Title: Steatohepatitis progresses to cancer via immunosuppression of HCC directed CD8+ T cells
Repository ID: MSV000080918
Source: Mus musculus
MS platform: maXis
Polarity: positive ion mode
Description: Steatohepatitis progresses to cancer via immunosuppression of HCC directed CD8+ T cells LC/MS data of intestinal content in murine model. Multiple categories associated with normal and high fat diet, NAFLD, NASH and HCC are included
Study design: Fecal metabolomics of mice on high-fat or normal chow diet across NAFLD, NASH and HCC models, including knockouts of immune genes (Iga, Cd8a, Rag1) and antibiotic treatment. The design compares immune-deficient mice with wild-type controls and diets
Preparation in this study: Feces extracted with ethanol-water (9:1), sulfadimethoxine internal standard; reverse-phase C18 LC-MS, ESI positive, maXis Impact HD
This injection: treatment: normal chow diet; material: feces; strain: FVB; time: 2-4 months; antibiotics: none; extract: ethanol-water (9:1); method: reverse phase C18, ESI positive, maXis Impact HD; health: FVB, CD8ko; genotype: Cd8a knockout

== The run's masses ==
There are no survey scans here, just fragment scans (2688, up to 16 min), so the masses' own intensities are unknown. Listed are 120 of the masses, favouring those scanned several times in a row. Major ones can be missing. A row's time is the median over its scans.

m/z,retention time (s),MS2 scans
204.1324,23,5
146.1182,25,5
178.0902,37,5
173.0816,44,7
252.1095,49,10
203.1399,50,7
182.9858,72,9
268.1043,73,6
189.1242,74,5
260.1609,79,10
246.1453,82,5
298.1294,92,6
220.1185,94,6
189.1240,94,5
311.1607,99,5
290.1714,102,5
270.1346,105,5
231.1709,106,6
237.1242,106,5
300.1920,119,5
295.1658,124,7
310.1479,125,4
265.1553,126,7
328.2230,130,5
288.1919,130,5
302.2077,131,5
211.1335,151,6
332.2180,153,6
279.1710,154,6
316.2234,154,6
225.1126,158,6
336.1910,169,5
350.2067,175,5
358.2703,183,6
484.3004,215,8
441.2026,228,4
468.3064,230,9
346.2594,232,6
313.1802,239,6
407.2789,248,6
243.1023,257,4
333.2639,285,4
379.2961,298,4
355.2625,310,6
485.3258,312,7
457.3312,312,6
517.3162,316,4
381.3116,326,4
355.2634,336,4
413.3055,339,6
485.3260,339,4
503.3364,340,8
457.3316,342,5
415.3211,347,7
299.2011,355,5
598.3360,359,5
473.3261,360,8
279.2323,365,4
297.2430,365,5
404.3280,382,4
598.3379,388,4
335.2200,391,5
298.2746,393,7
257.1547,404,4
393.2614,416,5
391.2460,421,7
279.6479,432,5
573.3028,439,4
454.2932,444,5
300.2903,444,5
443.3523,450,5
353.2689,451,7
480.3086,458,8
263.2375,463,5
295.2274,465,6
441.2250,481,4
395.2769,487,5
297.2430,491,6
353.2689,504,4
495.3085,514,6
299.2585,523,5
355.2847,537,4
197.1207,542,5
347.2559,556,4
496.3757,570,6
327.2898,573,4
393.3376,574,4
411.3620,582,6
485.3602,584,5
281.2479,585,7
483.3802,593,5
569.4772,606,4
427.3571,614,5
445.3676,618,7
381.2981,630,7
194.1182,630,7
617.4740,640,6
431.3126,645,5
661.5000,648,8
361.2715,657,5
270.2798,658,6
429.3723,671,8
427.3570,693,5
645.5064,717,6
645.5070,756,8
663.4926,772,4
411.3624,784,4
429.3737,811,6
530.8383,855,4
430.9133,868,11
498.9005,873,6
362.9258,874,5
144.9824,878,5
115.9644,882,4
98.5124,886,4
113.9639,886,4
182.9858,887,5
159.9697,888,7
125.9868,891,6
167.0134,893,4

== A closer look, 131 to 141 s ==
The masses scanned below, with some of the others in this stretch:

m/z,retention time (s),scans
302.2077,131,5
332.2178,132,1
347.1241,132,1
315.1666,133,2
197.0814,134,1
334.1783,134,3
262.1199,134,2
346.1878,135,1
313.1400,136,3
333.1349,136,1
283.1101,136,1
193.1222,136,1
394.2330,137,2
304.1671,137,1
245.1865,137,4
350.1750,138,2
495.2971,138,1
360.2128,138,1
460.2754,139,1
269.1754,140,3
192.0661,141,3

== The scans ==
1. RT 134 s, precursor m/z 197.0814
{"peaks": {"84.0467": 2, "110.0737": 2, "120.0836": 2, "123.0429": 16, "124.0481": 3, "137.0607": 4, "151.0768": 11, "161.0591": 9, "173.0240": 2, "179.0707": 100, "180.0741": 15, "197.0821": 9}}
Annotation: C10H13O4+; most likely C10H12O4 as [M+H]+. No structure assigned. This scan alone may not settle the call. Confidence 0.85.
Peak assignments:
197.0821 C10H13O4+ (precursor)
179.0707 C10H11O3+
161.0591 C10H9O2+
151.0768 C9H11O2+
137.0607 C8H9O2+

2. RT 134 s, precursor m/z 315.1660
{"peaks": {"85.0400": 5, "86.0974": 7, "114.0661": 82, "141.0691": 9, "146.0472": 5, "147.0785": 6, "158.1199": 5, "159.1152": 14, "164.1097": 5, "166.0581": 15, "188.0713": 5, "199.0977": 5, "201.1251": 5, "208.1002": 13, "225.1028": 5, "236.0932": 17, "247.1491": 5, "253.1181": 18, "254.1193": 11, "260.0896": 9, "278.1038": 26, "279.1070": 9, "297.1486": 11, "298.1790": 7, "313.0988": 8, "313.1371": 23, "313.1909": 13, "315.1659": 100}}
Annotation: Small ions: 86.0974 C5H12N+, 85.0400 C3H5N2O+.

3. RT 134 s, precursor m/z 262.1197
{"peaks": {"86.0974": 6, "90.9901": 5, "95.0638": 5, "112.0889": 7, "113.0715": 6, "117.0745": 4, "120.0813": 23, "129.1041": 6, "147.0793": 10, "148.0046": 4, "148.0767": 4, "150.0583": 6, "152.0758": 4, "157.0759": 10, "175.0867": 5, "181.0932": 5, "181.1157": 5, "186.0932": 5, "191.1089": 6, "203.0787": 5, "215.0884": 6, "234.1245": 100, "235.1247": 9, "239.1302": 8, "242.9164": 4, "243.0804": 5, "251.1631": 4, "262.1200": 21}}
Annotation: Best ion formula, uncertain: C13H16N3O3+. Confidence 0.59.
Chance of each structure for C13H15N3O3 [M+H]+:
Imazapyr, CC(C)C1(C)NC(c2ncccc2C(=O)O)=NC1=O (0.34)
not listed (0.66)
Peak assignments:
262.1200 C13H16N3O3+ (precursor)
234.1245 C12H16N3O2+
186.0932 C12H12NO+
175.0867 C10H11N2O+
157.0759 C10H9N2+
148.0767 C9H10NO+
120.0813 C8H10N+
113.0715 C5H9N2O+
86.0974 C5H12N+

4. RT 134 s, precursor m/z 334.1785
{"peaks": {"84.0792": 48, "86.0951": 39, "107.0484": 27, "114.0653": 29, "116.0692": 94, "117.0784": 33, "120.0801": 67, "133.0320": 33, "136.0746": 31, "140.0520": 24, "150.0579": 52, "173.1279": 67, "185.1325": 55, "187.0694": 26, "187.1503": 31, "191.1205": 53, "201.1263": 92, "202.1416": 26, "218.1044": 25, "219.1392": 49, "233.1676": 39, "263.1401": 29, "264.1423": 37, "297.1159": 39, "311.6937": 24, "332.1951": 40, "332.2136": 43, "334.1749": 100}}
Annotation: Small ions: 114.0653 C4H8N3O+.

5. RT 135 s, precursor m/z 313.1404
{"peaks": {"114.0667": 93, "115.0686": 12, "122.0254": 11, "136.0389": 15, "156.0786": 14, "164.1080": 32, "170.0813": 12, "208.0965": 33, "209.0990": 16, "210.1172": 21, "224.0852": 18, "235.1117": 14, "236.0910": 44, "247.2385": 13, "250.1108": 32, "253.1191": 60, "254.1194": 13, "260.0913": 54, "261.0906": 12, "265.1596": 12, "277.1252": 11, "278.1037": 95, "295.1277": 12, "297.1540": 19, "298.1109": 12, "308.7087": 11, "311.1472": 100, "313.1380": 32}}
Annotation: Best ion formula, uncertain: C14H21N2O6+. Confidence 0.80.
Peak assignments:
313.1380 C14H21N2O6+ (precursor)
295.1277 C14H19N2O5+
278.1037 C14H16NO5+
260.0913 C14H14NO4+
253.1191 C12H17N2O4+
236.0910 C12H14NO4+
208.0965 C11H14NO3+
170.0813 C8H12NO3+
164.1080 C10H14NO+
136.0389 C7H6NO2+

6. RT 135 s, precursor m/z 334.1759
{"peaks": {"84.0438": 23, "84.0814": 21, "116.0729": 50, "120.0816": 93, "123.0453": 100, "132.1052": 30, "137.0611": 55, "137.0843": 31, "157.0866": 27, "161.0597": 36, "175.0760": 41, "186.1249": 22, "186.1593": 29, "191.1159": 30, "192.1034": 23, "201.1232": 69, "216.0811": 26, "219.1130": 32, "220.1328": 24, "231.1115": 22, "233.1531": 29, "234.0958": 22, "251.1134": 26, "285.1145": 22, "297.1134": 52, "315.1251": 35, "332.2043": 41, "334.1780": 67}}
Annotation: Tentatively Ala-Pro-Phe, CC(N)C(=O)N1CCCC1C(=O)NC(Cc1ccccc1)C(=O)O or a related isomer (C17H23N3O4, [M+H]+). This scan alone may not settle the call. Confidence 0.64.
Peak assignments:
334.1780 C17H24N3O4+ (precursor)
233.1531 C15H21O2+
220.1328 C13H18NO2+
219.1130 C12H15N2O2+
216.0811 C16H10N+
201.1232 C9H17N2O3+
192.1034 C11H14NO2+
186.1593 C9H20N3O+
186.1249 C8H16N3O2+
175.0760 C11H11O2+
161.0597 C10H9O2+
157.0866 C8H13O3+
137.0843 C8H11NO+•
137.0611 C8H9O2+
123.0453 C7H7O2+
120.0816 C8H10N+
84.0814 C5H10N+
84.0438 C4H6NO+

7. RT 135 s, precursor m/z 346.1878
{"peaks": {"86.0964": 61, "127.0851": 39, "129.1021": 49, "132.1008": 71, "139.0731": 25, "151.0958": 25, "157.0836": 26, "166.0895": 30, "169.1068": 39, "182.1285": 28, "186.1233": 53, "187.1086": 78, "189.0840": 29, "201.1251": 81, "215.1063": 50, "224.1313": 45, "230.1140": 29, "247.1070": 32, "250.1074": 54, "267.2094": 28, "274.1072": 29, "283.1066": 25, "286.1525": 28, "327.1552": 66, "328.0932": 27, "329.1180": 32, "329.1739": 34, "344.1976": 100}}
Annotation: Small ions: 86.0964 C5H12N+.

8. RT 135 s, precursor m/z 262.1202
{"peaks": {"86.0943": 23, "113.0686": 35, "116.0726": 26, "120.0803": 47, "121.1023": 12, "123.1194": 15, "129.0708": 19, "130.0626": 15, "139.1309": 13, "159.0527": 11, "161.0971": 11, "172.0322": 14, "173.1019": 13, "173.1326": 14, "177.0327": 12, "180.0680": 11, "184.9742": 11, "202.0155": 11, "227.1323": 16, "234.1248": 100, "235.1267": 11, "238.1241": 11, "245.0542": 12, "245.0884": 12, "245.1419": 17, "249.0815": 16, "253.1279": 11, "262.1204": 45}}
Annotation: Best ion formula, uncertain: C13H16N3O3+. This scan alone may not settle the call.

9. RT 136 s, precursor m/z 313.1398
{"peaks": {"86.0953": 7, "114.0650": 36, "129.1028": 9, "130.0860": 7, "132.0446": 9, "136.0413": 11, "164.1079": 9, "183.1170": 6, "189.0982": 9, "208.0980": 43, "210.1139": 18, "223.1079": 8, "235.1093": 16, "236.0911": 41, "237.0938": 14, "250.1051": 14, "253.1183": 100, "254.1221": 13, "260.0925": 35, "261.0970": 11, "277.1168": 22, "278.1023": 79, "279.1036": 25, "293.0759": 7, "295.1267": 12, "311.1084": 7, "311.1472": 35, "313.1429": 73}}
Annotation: Precursor loses H2O + NH3 to 278.1023, C2H4O2 to 253.1183. Candidate ion formulas, none certain: C14H21N2O6+ 0.85. If right, neutral C14H20N2O6, [M+H]+. Assuming C14H21N2O6+: peaks explained: 278.1023 C14H16NO5+, 277.1168 C14H17N2O4+, 260.0925 C14H14NO4+, 253.1183 C12H17N2O4+, 236.0911 C12H14NO4+, 235.1093 C12H15N2O3+, 223.1079 C11H15N2O3+, 210.1139 C11H16NO3+, 208.0980 C11H14NO3+, 164.1079 C10H14NO+, 132.0446 C8H6NO+, 130.0860 C6H12NO2+, 129.1028 C6H13N2O+.

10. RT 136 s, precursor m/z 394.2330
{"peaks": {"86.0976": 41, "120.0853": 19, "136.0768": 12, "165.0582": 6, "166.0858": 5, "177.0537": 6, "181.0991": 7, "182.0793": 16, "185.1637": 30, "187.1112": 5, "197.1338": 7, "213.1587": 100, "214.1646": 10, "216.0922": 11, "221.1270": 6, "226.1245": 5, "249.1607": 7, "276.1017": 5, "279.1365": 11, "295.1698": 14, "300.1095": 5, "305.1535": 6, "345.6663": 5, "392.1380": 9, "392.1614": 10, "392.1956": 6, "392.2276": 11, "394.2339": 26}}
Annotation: Best ion formula, uncertain: C20H32N3O5+. Confidence 0.58.
Chance of each structure for C20H31N3O5 [M+H]+:
Ile-Val-Tyr, CCC(C)C(N)C(=O)NC(C(=O)NC(Cc1ccc(O)cc1)C(=O)O)C(C)C (0.14)
Val-Ile-Tyr, CCC(C)C(NC(=O)C(N)C(C)C)C(=O)NC(Cc1ccc(O)cc1)C(=O)O (0.09)
Leu-Val-Tyr, CC(C)CC(N)C(=O)NC(C(=O)NC(Cc1ccc(O)cc1)C(=O)O)C(C)C (0.08)
Val-Leu-Tyr, CC(C)CC(NC(=O)C(N)C(C)C)C(=O)NC(Cc1ccc(O)cc1)C(=O)O (0.05)
CCCC(N)C(=O)NC(CC(C)C)C(=O)NC(Cc1ccc(O)cc1)C(=O)O (in silico) (0.03)
not listed (0.61)
Peak assignments:
394.2339 C20H32N3O5+ (precursor)
295.1698 C18H21N3O+•
249.1607 C14H21N2O2+
216.0922 C17H12+•
213.1587 C11H21N2O2+
197.1338 C15H17+
187.1112 C13H15O+
166.0858 C9H12NO2+
136.0768 C8H10NO+
86.0976 C5H12N+

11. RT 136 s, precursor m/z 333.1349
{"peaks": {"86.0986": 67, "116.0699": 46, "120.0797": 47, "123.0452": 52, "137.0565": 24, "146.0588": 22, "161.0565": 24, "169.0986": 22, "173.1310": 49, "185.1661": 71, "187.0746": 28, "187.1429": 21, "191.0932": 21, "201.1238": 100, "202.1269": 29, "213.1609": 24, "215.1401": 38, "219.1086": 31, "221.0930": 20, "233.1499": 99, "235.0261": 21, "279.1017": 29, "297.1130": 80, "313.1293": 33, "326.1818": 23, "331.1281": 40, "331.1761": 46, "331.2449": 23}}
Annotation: Precursor loses HF to 313.1293, 2 H2O to 297.1130, 3 H2O to 279.1017. Small ions: 123.0452 C7H7O2+, 116.0699 C5H10NO2+.

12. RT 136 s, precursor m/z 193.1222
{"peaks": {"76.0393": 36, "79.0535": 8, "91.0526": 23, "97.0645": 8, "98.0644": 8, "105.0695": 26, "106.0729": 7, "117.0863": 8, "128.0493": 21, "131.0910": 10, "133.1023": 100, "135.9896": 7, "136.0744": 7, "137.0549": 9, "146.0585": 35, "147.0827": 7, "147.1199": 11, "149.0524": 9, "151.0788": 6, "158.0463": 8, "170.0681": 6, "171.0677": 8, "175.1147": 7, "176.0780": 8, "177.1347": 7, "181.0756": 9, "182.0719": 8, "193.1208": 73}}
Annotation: Precursor loses C2H4O2 to 133.1023. Small ions: 133.1023 C10H13+.

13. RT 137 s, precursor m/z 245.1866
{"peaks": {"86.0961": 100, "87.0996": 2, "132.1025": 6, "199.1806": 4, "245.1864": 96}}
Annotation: C12H25N2O3+; most likely C12H24N2O3 as [M+H]+. No structure assigned. Confidence 0.99.
Chance of each structure for C12H24N2O3 [M+H]+:
Isoleucylisoleucine, CCC(C)C(N)C(=O)NC(C(=O)O)C(C)CC (0.06)
Leucylleucine, CC(C)CC(N)C(=O)NC(CC(C)C)C(=O)O (0.05)
H-Leu-Ile-OH, CCC(C)C(NC(=O)C(N)CC(C)C)C(=O)O (0.05)
H-Ile-Leu-OH, CCC(C)C(N)C(=O)NC(CC(C)C)C(=O)O (0.04)
not listed (0.80)
Peak assignments:
245.1864 C12H25N2O3+ (precursor)
199.1806 C11H23N2O+
132.1025 C6H14NO2+
86.0961 C5H12N+

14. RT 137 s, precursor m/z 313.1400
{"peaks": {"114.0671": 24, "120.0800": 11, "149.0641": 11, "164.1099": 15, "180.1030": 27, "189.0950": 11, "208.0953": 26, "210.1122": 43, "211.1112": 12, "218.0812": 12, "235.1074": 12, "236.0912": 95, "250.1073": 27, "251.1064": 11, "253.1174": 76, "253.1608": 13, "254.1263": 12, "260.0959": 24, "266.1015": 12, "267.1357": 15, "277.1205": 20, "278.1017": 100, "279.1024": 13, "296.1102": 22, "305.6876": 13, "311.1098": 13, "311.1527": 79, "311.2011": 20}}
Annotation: Best ion formula, uncertain: C14H21N2O6+. Confidence 0.80.
Peak assignments:
278.1017 C14H16NO5+
277.1205 C14H17N2O4+
267.1357 C13H19N2O4+
266.1015 C13H16NO5+
254.1263 C12H18N2O4+•
253.1174 C12H17N2O4+
250.1073 C13H16NO4+
236.0912 C12H14NO4+
235.1074 C12H15N2O3+
218.0812 C12H12NO3+
210.1122 C11H16NO3+
180.1030 C10H14NO2+
120.0800 C8H10N+

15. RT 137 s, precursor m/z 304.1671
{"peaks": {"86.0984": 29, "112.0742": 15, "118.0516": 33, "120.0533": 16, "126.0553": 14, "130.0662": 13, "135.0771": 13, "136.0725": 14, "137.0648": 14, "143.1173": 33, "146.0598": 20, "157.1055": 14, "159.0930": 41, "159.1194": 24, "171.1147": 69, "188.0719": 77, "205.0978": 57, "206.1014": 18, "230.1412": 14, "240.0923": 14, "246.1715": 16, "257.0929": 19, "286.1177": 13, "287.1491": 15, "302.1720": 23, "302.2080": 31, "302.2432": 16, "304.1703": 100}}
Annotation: Small ions: 130.0662 C9H8N+.

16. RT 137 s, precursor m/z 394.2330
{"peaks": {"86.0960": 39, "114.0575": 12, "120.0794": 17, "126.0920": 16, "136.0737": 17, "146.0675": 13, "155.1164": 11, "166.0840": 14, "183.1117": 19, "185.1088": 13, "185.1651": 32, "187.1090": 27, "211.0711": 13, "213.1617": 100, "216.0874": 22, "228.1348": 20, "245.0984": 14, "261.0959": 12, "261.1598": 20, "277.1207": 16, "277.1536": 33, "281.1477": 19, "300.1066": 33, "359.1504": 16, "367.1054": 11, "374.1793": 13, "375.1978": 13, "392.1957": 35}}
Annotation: C20H32N3O5+; most likely C20H31N3O5 as [M+H]+. No structure assigned. This scan alone may not settle the call. Confidence 0.89.
Peak assignments:
277.1536 C15H21N2O3+
277.1207 C14H17N2O4+
261.1598 C15H21N2O2+
228.1348 C10H18N3O3+
216.0874 C9H14NO5+
213.1617 C11H21N2O2+
211.0711 C9H11N2O4+
187.1090 C8H15N2O3+
185.1651 C10H21N2O+
185.1088 C12H13N2+
126.0920 C7H12NO+
86.0960 C5H12N+

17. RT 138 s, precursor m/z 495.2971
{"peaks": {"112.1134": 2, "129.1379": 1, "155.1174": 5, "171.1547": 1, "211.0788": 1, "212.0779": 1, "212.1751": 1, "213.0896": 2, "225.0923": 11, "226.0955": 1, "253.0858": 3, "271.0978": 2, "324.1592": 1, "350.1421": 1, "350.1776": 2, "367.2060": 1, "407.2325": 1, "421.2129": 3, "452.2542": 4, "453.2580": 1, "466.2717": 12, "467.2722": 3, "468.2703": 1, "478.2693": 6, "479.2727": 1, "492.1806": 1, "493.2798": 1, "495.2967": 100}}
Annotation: C28H39N4O4+; most likely C28H38N4O4 as [M+H]+. No structure assigned. Confidence 0.98.
Chance of each structure for C28H38N4O4 [M+H]+:
O=C1CC2NCCCNCCCCN(CCCN1)C(=O)CCc1ccc(O)c(c1)Oc1ccc2cc1 (in silico) (0.08)
O=C1CC2NCCCNCCCCN(CCCN1)C(=O)C(Cc1ccc(O)cc1)c1cc2ccc1O (in silico) (0.03)
not listed (0.89)
Peak assignments:
495.2967 C28H39N4O4+ (precursor)
478.2693 C28H36N3O4+
466.2717 C27H36N3O4+
452.2542 C26H34N3O4+
421.2129 C25H29N2O4+
407.2325 C25H31N2O3+
350.1776 C22H24NO3+
350.1421 C21H20NO4+
324.1592 C20H22NO3+
253.0858 C16H13O3+
225.0923 C15H13O2+
213.0896 C12H11N3O+•
212.1751 C11H22N3O+
155.1174 C8H15N2O+
129.1379 C7H17N2+
112.1134 C7H14N+

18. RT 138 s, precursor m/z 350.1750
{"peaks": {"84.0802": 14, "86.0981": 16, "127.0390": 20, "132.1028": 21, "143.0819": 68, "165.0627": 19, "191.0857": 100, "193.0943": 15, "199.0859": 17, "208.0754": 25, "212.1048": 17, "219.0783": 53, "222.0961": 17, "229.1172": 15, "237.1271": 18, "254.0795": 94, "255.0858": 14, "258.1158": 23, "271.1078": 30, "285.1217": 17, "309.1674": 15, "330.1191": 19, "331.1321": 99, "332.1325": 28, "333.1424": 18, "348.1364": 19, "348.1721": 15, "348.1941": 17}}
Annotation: C14H28N3O5S+; most likely C14H27N3O5S as [M+H]+. No structure assigned. Confidence 0.89. Class: Carboxylic acids and derivatives. This scan alone may not settle the call.
Peak assignments:
258.1158 C12H20NO3S+
254.0795 C7H16N3O5S+
237.1271 C9H21N2O3S+
229.1172 C10H17N2O4+
222.0961 C12H16NOS+
208.0754 C6H14N3O3S+
199.0859 C12H11N2O+
191.0857 C7H15N2O2S+
143.0819 C6H11N2O2+
132.1028 C6H14NO2+
127.0390 C6H7O3+
84.0802 C5H10N+

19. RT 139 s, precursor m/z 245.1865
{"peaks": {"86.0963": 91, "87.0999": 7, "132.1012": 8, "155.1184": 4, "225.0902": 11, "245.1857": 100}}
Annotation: C12H25N2O3+; most likely C12H24N2O3 as [M+H]+. No structure assigned. This scan alone may not settle the call. Confidence 0.85.
Chance of each structure for C12H24N2O3 [M+H]+:
Leucylleucine, CC(C)CC(N)C(=O)NC(CC(C)C)C(=O)O (0.06)
H-Leu-Ile-OH, CCC(C)C(NC(=O)C(N)CC(C)C)C(=O)O (0.06)
H-Ile-Leu-OH, CCC(C)C(N)C(=O)NC(CC(C)C)C(=O)O (0.03)
not listed (0.85)
Peak assignments:
245.1857 C12H25N2O3+ (precursor)
155.1184 C8H15N2O+
132.1012 C6H14NO2+
86.0963 C5H12N+

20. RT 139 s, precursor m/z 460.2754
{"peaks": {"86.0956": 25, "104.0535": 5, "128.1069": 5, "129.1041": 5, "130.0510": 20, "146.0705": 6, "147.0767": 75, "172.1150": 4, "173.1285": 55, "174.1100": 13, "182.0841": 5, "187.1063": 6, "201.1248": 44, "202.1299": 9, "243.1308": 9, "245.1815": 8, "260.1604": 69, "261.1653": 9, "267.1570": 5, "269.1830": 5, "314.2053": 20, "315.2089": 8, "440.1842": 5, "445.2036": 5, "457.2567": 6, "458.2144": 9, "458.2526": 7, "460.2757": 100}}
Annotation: C20H38N5O7+; most likely C20H37N5O7 as [M+H]+. No structure assigned. Confidence 0.94.
Peak assignments:
460.2757 C20H38N5O7+ (precursor)
314.2053 C10H28N5O6+
269.1830 C9H25N4O5+
267.1570 C10H23N2O6+
260.1604 C11H22N3O4+
243.1308 C6H19N4O6+
201.1248 C9H17N2O3+
173.1285 C8H17N2O2+
147.0767 C5H11N2O3+
146.0705 C8H8N3+
130.0510 C5H8NO3+
128.1069 C7H14NO+
86.0956 C5H12N+

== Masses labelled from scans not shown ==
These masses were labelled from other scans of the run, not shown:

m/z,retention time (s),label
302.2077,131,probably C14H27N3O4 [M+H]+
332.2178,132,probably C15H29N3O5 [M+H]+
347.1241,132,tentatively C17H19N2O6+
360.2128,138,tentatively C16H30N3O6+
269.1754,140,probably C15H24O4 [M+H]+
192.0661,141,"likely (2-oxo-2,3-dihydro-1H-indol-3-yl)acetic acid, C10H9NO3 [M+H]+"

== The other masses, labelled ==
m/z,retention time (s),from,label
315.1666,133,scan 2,unknown
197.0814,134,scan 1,probably C10H12O4 [M+H]+
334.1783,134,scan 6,"tentatively Ala-Pro-Phe or an isomer, C17H23N3O4 [M+H]+"
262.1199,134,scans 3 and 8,tentatively C13H16N3O3+
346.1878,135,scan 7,unknown
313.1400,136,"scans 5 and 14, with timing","tentatively C14H21N2O6+, though it may just be [M+2Na-H]+ of the molecule that gives 269.1754 (C15H24O4)"
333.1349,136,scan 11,unknown
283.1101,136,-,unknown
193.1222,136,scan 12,unknown
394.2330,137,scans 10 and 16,probably C20H31N3O5 [M+H]+
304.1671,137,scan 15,unknown
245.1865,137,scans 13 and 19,probably C12H24N2O3 [M+H]+
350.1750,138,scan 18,probably C14H27N3O5S [M+H]+
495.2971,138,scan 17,probably C28H38N4O4 [M+H]+
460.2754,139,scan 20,probably C20H37N5O7 [M+H]+